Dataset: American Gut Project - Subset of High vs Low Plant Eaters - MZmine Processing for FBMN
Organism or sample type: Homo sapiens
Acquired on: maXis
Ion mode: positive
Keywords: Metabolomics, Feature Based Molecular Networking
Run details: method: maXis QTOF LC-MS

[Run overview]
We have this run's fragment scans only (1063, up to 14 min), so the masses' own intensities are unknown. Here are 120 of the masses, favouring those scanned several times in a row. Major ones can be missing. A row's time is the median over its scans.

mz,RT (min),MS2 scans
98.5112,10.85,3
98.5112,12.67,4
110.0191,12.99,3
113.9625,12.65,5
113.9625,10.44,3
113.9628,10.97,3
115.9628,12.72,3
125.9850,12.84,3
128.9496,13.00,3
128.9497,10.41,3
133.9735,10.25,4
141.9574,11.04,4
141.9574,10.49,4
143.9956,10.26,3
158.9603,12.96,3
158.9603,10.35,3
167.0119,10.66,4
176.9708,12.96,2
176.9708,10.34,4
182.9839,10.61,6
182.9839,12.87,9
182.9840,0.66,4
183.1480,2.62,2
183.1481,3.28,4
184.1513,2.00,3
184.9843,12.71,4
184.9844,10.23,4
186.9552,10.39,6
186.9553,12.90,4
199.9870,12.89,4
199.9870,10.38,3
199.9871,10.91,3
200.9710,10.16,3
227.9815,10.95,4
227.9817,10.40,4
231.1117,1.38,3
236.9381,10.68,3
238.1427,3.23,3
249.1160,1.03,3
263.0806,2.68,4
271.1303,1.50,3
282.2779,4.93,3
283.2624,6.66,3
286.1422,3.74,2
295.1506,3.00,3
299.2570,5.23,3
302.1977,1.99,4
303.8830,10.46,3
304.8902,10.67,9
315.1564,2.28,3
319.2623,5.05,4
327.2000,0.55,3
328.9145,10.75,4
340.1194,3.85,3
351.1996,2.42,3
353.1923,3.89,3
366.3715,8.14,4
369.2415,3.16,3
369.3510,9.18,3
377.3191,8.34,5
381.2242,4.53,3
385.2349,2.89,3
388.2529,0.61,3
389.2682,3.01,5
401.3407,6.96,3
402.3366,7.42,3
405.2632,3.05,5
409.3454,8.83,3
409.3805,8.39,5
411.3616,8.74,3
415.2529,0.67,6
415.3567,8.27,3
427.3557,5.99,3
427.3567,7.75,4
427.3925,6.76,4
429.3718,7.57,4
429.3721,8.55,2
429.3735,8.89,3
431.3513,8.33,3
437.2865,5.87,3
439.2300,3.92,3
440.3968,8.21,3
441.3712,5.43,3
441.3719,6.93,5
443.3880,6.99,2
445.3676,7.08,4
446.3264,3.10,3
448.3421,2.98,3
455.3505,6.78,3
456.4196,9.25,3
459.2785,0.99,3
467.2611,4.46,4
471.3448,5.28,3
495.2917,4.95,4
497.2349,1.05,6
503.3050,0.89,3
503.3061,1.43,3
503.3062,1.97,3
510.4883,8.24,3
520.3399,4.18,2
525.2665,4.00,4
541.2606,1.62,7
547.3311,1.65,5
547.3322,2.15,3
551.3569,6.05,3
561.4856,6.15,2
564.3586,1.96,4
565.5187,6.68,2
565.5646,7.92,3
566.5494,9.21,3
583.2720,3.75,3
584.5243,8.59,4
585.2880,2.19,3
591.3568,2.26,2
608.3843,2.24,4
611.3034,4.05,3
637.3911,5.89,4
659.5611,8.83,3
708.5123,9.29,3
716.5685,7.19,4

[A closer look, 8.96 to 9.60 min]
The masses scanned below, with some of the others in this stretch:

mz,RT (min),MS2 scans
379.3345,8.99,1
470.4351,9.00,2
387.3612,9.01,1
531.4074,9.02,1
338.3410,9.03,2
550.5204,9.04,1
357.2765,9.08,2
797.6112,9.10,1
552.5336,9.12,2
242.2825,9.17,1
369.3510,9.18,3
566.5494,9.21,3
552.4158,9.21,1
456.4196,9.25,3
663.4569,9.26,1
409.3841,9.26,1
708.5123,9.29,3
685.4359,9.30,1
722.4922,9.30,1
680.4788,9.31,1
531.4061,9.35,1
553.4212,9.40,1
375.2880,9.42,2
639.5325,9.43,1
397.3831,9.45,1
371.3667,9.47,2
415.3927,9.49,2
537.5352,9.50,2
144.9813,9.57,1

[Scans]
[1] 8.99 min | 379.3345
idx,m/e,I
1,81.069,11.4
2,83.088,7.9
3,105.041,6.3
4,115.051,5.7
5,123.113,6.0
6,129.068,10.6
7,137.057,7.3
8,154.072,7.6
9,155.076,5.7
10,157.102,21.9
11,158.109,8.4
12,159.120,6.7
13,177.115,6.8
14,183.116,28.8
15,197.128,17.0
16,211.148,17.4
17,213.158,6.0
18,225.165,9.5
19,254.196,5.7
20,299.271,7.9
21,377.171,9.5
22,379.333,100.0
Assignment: Tentative composition C28H43+.

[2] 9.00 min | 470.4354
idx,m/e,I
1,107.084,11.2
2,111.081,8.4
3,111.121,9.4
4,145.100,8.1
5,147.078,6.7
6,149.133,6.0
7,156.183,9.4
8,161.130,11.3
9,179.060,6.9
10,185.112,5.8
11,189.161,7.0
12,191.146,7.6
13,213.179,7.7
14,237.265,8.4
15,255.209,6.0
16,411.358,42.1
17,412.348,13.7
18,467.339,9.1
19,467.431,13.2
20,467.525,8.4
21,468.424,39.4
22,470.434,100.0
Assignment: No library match. No formula scored well. Mass differences fit C3H9N to 411.358. By mass alone: 145.100 C11H13+, 111.081 C7H11O+.

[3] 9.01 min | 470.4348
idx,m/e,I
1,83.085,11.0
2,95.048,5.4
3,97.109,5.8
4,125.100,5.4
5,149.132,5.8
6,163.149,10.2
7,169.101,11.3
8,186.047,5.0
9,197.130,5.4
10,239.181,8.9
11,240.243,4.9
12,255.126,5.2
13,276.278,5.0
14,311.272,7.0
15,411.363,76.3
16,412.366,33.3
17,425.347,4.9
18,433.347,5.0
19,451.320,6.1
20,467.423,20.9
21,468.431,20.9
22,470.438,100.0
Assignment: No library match. No formula scored well. By mass alone: 149.132 C11H17+, 83.085 C6H11+.

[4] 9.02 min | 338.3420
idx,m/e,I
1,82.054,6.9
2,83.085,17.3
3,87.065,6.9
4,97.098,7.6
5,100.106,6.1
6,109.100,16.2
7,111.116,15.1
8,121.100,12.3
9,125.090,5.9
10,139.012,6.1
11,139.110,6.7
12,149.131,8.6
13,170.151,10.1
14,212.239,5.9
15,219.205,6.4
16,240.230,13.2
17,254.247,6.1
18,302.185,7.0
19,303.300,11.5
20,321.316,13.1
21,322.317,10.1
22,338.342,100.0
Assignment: Assigned ions: 111.116 C8H15+, 109.100 C8H13+, 83.085 C6H11+. Likely the lipid FA 22:1 amide (C22H43NO, [M+H]+).

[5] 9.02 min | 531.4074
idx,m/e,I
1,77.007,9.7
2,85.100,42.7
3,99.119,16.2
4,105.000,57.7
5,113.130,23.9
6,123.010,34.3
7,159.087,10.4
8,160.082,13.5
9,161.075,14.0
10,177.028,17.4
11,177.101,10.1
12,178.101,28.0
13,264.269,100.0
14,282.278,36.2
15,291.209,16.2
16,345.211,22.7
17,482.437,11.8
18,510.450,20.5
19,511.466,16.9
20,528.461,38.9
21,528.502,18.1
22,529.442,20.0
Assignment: Composition C30H59O5S+; not identified further. This scan alone may not settle the call. Some main peaks are unassigned, so the spectrum may be mixed.

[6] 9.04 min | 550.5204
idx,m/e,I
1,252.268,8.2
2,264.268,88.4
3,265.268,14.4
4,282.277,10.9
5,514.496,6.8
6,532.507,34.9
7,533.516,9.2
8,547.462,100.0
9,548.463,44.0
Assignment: Assigned ions: 532.507 C35H66NO2+, 282.277 C18H36NO+, 264.268 C18H34N+. ceramide; Cer 18:1;O2/17:1; C35H67NO3; [M+H]+.

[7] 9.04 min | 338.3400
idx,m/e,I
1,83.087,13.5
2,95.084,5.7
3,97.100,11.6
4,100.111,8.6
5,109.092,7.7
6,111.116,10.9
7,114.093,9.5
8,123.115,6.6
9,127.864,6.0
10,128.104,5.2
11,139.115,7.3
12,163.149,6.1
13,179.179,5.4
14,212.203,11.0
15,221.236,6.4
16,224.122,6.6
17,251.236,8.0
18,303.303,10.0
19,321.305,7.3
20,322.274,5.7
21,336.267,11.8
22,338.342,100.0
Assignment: Peaks explained: 111.116 C8H15+, 97.100 C7H13+. Tentative composition C22H44NO+.

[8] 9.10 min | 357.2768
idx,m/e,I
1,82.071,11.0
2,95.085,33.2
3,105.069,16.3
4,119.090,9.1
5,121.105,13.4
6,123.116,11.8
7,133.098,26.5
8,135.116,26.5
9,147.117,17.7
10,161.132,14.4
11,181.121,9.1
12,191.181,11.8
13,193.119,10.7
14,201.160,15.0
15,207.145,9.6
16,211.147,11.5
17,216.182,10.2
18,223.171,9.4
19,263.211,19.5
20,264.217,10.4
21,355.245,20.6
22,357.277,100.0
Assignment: Composition C24H37O2+; not identified further.

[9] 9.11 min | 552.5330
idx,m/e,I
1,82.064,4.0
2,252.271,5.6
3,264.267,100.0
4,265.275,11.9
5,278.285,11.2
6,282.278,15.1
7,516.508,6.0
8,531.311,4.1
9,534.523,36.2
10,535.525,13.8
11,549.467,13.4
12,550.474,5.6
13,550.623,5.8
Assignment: Assigned product ions: 534.523 C35H68NO2+, 516.508 C35H66NO+, 282.278 C18H36NO+, 264.267 C18H34N+, 82.064 C5H8N+. ceramide; Cer 18:1;O2/17:0; C35H69NO3; [M+H]+. Double-bond positions are not determined.

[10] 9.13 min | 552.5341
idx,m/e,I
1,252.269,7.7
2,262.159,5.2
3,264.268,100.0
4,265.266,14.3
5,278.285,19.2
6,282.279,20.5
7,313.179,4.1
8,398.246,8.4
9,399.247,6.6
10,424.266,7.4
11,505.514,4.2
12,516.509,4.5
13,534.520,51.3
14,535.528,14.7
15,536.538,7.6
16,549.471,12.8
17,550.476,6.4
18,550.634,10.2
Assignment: Peaks explained: 534.520 C35H68NO2+, 516.509 C35H66NO+, 282.279 C18H36NO+, 264.268 C18H34N+, 252.269 C17H34N+. [M+H]+ of Cer 18:1;O2/17:0, C35H69NO3 (rule-based lipid annotation).

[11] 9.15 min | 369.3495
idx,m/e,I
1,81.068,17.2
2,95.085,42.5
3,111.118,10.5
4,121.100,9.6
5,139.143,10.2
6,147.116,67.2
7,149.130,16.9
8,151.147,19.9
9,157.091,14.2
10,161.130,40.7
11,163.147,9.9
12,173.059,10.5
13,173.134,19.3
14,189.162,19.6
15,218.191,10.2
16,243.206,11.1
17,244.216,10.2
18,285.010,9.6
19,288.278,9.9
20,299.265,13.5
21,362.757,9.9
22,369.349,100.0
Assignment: Fragment formulas: 147.116 C11H15+, 95.085 C7H11+. Composition C27H45+; not identified further. Confidence 0.94.

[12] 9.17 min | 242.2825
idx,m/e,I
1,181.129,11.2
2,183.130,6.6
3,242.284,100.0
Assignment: Composition C16H36N+; not identified further. This scan alone may not settle the call.

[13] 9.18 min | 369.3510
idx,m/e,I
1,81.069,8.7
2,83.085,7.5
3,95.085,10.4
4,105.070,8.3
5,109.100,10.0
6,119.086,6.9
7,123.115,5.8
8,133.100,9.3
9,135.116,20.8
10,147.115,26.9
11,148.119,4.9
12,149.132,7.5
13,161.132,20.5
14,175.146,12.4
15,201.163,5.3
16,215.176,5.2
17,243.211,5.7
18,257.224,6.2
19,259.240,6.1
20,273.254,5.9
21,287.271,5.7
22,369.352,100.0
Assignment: Fragments: 175.146 C13H19+, 161.132 C12H17+, 147.115 C11H15+, 135.116 C10H15+. Composition C27H45+; not identified further. Confidence 1.00. Class: Steroids and steroid derivatives.

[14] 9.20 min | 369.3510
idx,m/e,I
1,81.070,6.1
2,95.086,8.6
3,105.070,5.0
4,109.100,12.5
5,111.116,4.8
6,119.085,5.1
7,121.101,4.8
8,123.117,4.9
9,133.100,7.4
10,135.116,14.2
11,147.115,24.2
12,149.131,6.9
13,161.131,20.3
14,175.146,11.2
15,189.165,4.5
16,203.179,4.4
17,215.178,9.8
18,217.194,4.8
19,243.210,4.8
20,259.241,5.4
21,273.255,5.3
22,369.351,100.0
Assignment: Assigned ions: 161.131 C12H17+, 147.115 C11H15+, 135.116 C10H15+. Composition C27H45+; not identified further. Confidence 1.00.

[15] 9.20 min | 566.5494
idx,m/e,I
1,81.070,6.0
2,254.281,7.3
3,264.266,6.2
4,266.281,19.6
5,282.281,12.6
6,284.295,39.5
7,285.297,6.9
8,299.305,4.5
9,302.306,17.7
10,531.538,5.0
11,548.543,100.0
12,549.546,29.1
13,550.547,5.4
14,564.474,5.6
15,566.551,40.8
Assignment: Peaks explained: 302.306 C18H40NO2+, 284.295 C18H38NO+, 266.281 C18H36N+, 264.266 C18H34N+, 254.281 C17H36N+, 81.070 C6H9+. Composition C36H72NO3+; not identified further.

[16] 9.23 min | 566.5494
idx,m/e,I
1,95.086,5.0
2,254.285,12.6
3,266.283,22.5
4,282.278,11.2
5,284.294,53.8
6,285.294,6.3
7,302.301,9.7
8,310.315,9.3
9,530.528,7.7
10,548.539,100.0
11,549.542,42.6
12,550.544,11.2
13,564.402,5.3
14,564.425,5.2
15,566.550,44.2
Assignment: Assigned ions: 548.539 C36H70NO2+, 530.528 C36H68NO+, 302.301 C18H40NO2+, 284.294 C18H38NO+, 282.278 C18H36NO+, 266.283 C18H36N+. Tentatively the lipid Cer 36:1;O2 (C36H71NO3, [M+H]+). Confidence 0.56.

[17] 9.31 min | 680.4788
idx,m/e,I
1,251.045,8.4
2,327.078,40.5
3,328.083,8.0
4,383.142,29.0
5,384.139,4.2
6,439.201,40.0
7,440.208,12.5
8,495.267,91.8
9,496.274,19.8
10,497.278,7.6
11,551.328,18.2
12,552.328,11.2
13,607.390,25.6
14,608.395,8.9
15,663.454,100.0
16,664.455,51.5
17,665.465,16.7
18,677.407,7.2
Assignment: Assigned product ions: 663.454 C42H64O4P+, 439.201 C26H32O4P+. [M+NH4]+ of C42H63O4P, probably Tris(2,4-di-tert-butylphenyl)phosphate, CC(C)(C)c1ccc(OP(=O)(Oc2ccc(C(C)(C)C)cc2C(C)(C)C)Oc2ccc(C(C)(C)C)cc2C(C)(C)C)c(C(C)(C)C)c1. Confidence 0.76.
Possible structures for C42H63O4P [M+NH4]+ (probability): Tris(2,4-di-tert-butylphenyl)phosphate, CC(C)(C)c1ccc(OP(=O)(Oc2ccc(C(C)(C)C)cc2C(C)(C)C)Oc2ccc(C(C)(C)C)cc2C(C)(C)C)c(C(C)(C)C)c1: 76%; something else: 24%

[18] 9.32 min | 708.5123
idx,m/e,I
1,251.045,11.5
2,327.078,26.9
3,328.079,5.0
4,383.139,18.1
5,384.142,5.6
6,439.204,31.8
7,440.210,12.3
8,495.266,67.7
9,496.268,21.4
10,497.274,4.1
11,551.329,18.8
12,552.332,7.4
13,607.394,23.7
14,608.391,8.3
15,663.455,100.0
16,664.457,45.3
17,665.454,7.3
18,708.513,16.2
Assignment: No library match. Tentative formulas, best first: C37H75NO9P+ 0.25. Mass differences fit C2H7N to 663.455.

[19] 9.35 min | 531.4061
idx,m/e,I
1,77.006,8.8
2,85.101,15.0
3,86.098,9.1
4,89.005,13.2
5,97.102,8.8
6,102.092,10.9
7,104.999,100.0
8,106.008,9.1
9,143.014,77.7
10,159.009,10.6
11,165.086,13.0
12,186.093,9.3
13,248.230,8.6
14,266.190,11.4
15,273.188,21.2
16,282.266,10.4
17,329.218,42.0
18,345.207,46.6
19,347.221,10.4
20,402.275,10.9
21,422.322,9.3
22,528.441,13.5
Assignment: Fragments: 143.014 C6H7O2S+, 104.999 C3H5O2S+. [M+H]+ of C30H58O5S; a weak lead is Didodecyl 3,3'-sulphinylbispropionate, CCCCCCCCCCCCOC(=O)CC[S+]([O-])CCC(=O)OCCCCCCCCCCCC or something close to it. Confidence 0.50.

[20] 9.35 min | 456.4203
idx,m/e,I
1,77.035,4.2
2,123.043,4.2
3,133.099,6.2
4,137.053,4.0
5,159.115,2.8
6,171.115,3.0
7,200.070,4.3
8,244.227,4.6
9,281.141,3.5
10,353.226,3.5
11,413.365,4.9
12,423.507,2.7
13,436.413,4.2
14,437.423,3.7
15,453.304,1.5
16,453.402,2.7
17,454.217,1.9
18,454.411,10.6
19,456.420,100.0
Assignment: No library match. No formula scored well. Mass differences fit HF to 436.413. By mass alone: 171.115 C13H15+.

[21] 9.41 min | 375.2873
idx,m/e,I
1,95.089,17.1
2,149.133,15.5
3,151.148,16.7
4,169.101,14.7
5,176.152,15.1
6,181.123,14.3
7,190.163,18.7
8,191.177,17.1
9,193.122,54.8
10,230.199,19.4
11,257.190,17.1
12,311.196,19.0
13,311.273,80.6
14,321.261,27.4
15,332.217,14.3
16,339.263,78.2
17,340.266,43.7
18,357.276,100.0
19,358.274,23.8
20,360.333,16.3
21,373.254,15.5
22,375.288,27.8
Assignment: Assigned product ions: 357.276 C24H37O2+, 339.263 C24H35O+, 311.273 C23H35+. Composition C24H39O3+; not identified further. Confidence 0.99.

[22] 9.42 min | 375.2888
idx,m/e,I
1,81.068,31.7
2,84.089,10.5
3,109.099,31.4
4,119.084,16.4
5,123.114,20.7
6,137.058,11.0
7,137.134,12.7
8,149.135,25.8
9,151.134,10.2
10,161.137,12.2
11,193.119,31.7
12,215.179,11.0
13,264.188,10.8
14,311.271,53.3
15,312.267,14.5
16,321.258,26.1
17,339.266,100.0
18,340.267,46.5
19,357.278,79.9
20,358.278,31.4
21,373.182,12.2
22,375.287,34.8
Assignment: Fragments: 357.278 C24H37O2+, 339.266 C24H35O+, 311.271 C23H35+. Composition C24H39O3+; not identified further. Confidence 0.99. Class: Steroids and steroid derivatives.

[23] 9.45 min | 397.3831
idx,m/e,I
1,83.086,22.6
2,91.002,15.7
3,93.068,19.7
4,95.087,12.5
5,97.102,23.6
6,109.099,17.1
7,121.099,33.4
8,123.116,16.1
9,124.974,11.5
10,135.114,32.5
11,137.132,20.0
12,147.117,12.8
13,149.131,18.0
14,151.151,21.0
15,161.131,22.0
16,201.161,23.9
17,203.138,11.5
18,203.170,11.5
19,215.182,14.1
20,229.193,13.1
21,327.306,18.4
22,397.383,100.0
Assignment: Fragment formulas: 201.161 C15H21+, 121.099 C9H13+, 97.102 C7H13+, 83.086 C6H11+. Tentative composition C29H49+. Confidence 0.77.
Possible structures (probability): CCC(=CCC(C)C1CCC2C3CC=C4CCCCC4(C)C3CCC12C)C(C)C as [M+H]+: 7%; CC(=CC(C)C1CCC2C3CC=C4CC(C)CCC4(C)C3CCC12C)CC(C)C as [M+H]+: 4%; CCOC1CCC2(C)C(=CCC3C2CCC2(C)C(C(C)CCCC(C)C)CCC32)C1 as [M+H-H2O]+: 3%; something else: 86%

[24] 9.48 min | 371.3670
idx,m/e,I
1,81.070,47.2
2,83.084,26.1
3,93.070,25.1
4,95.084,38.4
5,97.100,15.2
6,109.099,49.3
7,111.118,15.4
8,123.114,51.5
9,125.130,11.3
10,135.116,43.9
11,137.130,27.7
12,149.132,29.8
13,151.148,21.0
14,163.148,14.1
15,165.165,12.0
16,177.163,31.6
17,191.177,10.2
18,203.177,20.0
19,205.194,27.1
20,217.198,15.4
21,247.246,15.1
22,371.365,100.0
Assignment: Assigned product ions: 135.116 C10H15+, 109.099 C8H13+, 95.084 C7H11+, 81.070 C6H9+. Composition C27H47+; not identified further. Confidence 1.00.

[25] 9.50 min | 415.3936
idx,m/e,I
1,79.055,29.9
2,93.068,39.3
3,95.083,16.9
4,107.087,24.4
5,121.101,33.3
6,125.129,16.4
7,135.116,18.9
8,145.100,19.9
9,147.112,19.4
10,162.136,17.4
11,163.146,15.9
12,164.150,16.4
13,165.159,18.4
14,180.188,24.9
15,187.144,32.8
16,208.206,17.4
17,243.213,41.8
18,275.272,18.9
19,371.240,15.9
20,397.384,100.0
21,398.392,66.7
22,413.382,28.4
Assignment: Peaks explained: 145.100 C11H13+, 135.116 C10H15+, 121.101 C9H13+. Tentative composition C29H51O+.

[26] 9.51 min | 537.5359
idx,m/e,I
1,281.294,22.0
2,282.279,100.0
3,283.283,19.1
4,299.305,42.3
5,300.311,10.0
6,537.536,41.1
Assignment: Fragments: 299.305 C18H39N2O+, 282.279 C18H36NO+, 281.294 C18H37N2+. [M+H]+ of C34H68N2O2; a weak lead is N-[2-(hexadecanoylamino)ethyl]hexadecanamide, CCCCCCCCCCCCCCCC(=O)NCCNC(=O)CCCCCCCCCCCCCCC or something close to it. Confidence 0.68. Class: Fatty Acyls.

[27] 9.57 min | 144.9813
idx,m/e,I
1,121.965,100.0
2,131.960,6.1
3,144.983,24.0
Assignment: Tentative composition C2H7ClO3P+. Some main peaks are unassigned, so the spectrum may be mixed.

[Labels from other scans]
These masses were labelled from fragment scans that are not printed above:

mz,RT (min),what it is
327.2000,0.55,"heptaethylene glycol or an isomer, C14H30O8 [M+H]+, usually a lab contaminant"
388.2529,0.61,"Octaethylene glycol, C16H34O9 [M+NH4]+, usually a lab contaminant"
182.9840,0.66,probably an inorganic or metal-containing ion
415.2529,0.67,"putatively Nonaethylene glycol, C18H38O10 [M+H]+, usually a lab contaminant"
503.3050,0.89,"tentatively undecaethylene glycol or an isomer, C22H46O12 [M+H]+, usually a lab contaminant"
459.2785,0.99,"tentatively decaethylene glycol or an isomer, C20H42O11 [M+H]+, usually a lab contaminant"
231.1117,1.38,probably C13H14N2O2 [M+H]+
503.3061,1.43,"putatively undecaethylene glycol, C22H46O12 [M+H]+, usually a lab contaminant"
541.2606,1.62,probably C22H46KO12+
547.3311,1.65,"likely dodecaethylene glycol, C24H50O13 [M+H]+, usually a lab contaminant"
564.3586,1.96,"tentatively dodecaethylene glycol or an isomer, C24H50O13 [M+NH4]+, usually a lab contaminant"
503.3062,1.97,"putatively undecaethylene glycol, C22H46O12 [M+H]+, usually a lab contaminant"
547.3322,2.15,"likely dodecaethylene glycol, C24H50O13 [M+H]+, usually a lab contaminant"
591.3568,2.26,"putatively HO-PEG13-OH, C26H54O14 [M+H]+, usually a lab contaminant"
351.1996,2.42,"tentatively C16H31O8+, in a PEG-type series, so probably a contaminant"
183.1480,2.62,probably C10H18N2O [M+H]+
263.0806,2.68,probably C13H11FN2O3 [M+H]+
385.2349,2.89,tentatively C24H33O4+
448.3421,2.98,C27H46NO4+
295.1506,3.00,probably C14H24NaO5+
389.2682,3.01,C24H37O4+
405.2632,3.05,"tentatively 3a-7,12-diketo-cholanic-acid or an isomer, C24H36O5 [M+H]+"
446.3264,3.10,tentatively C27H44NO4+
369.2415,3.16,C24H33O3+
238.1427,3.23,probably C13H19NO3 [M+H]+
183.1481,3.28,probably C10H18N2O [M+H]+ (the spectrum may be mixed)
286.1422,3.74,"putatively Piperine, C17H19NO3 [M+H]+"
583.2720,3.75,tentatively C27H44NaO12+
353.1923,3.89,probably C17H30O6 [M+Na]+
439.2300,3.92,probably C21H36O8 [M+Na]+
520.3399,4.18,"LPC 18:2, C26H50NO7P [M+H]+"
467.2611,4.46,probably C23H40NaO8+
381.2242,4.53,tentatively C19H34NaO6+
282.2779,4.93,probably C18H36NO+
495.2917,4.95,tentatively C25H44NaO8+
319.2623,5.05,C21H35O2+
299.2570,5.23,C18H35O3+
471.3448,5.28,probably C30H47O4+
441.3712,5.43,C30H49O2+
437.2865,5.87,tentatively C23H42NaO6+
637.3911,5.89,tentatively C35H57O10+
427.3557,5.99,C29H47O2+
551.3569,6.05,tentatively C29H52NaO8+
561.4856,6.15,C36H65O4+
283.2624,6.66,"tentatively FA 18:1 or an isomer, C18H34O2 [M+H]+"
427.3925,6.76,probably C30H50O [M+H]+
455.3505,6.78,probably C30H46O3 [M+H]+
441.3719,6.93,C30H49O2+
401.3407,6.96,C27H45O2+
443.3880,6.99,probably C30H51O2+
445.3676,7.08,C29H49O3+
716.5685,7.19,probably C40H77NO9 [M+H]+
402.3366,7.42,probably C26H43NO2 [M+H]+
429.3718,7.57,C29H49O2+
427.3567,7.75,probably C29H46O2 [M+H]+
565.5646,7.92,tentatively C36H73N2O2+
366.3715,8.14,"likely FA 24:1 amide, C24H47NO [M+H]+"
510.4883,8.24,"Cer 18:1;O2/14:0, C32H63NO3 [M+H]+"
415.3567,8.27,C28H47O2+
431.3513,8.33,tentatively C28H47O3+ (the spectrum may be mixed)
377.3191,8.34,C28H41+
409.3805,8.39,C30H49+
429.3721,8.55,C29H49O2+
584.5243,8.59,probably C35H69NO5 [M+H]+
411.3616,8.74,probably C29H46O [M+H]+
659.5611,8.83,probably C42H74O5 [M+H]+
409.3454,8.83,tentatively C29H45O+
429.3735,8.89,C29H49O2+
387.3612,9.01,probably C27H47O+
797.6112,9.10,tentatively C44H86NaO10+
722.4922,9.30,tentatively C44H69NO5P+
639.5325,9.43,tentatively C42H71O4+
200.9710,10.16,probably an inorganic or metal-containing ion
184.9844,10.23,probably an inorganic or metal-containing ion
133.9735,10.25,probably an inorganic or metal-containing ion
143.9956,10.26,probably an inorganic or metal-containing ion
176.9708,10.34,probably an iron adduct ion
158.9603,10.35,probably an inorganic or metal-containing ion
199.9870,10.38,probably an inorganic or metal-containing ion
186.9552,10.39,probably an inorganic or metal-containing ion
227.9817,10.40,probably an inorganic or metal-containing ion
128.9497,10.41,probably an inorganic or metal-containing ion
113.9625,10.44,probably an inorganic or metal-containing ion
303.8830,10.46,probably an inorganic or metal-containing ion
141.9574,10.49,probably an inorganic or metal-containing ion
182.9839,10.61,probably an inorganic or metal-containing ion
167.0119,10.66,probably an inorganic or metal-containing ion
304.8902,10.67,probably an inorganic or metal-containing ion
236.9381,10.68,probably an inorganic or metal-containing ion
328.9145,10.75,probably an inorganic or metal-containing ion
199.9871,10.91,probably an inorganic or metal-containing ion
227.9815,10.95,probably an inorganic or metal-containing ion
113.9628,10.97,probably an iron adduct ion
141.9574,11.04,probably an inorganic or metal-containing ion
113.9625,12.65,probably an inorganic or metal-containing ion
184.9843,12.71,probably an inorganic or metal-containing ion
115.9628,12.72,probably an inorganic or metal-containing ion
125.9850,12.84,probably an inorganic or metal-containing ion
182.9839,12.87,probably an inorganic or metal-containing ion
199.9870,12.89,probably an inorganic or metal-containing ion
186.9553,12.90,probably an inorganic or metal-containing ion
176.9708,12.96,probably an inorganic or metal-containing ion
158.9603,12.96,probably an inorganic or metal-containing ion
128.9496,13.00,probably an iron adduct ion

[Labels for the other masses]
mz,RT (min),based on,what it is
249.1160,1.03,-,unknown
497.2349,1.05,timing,"probably [M+K]+ of the molecule that gives 459.2785 (tentatively decaethylene glycol or an isomer), usually a lab contaminant"
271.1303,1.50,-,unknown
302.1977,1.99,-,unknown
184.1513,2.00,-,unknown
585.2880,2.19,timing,"probably [M+K]+ of the molecule that gives 547.3322 (likely dodecaethylene glycol), usually a lab contaminant"
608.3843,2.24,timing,"probably [M+NH4]+ of the molecule that gives 591.3568 (putatively HO-PEG13-OH), usually a lab contaminant"
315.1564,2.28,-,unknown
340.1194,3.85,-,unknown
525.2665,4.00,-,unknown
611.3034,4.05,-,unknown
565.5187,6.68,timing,probably [2M+H]+ of the molecule that gives 283.2624 (tentatively FA 18:1 or an isomer)
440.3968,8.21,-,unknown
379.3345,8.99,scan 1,tentatively C28H43+
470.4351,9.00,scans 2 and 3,unknown
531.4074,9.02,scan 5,probably C30H59O5S+ (the spectrum may be mixed)
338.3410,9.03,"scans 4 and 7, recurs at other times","likely FA 22:1 amide, C22H43NO [M+H]+, usually a lab contaminant (perhaps background, or a peak's tail)"
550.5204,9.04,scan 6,"Cer 18:1;O2/17:1, C35H67NO3 [M+H]+"
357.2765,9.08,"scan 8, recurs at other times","probably C24H37O2+ (perhaps background, or a peak's tail)"
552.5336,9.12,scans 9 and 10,"Cer 18:1;O2/17:0, C35H69NO3 [M+H]+"
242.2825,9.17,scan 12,probably C16H36N+
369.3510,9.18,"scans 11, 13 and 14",C27H45+
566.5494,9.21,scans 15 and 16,"tentatively Cer 36:1;O2, C36H71NO3 [M+H]+"
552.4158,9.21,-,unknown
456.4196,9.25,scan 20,unknown
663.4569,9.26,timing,"probably [M+H]+ of the molecule that gives 680.4788 (likely Tris(2,4-di-tert-butylphenyl)phosphate), usually a lab contaminant"
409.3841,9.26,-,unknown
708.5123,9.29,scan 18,unknown
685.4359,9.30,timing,"probably [M+Na]+ of the molecule that gives 680.4788 (likely Tris(2,4-di-tert-butylphenyl)phosphate), usually a lab contaminant"
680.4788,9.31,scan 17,"likely Tris(2,4-di-tert-butylphenyl)phosphate, C42H63O4P [M+NH4]+, usually a lab contaminant"
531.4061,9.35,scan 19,"tentatively Didodecyl 3,3'-sulphinylbispropionate or an isomer, C30H58O5S [M+H]+, usually a lab contaminant"
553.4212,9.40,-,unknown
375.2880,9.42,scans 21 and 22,C24H39O3+
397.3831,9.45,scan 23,tentatively C29H49+
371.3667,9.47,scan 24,C27H47+
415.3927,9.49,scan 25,tentatively C29H51O+
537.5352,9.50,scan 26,"tentatively N-[2-(hexadecanoylamino)ethyl]hexadecanamide or an isomer, C34H68N2O2 [M+H]+, usually a lab contaminant"
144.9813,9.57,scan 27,tentatively C2H7ClO3P+ (the spectrum may be mixed)
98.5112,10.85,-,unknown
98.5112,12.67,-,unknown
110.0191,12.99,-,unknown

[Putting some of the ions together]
- At 0.99 min, 2 masses probably come from one molecule, tentatively decaethylene glycol or an isomer (C20H42O11), usually a lab contaminant: 459.2785 [M+H]+ and 497.2349 [M+K]+.
- At 2.15 min, 2 masses probably come from one molecule, likely dodecaethylene glycol (C24H50O13), usually a lab contaminant: 547.3322 [M+H]+ and 585.2880 [M+K]+.
- At 2.26 min, 2 masses probably come from one molecule, putatively HO-PEG13-OH (C26H54O14), usually a lab contaminant: 591.3568 [M+H]+ and 608.3843 [M+NH4]+.
- At 6.66 min, 2 masses probably come from one molecule, tentatively FA 18:1 or an isomer (C18H34O2): 283.2624 [M+H]+ and 565.5187 [2M+H]+.
- At 9.31 min, 3 masses probably come from one molecule, likely Tris(2,4-di-tert-butylphenyl)phosphate (C42H63O4P), usually a lab contaminant: 680.4788 [M+NH4]+, 663.4569 [M+H]+ and 685.4359 [M+Na]+.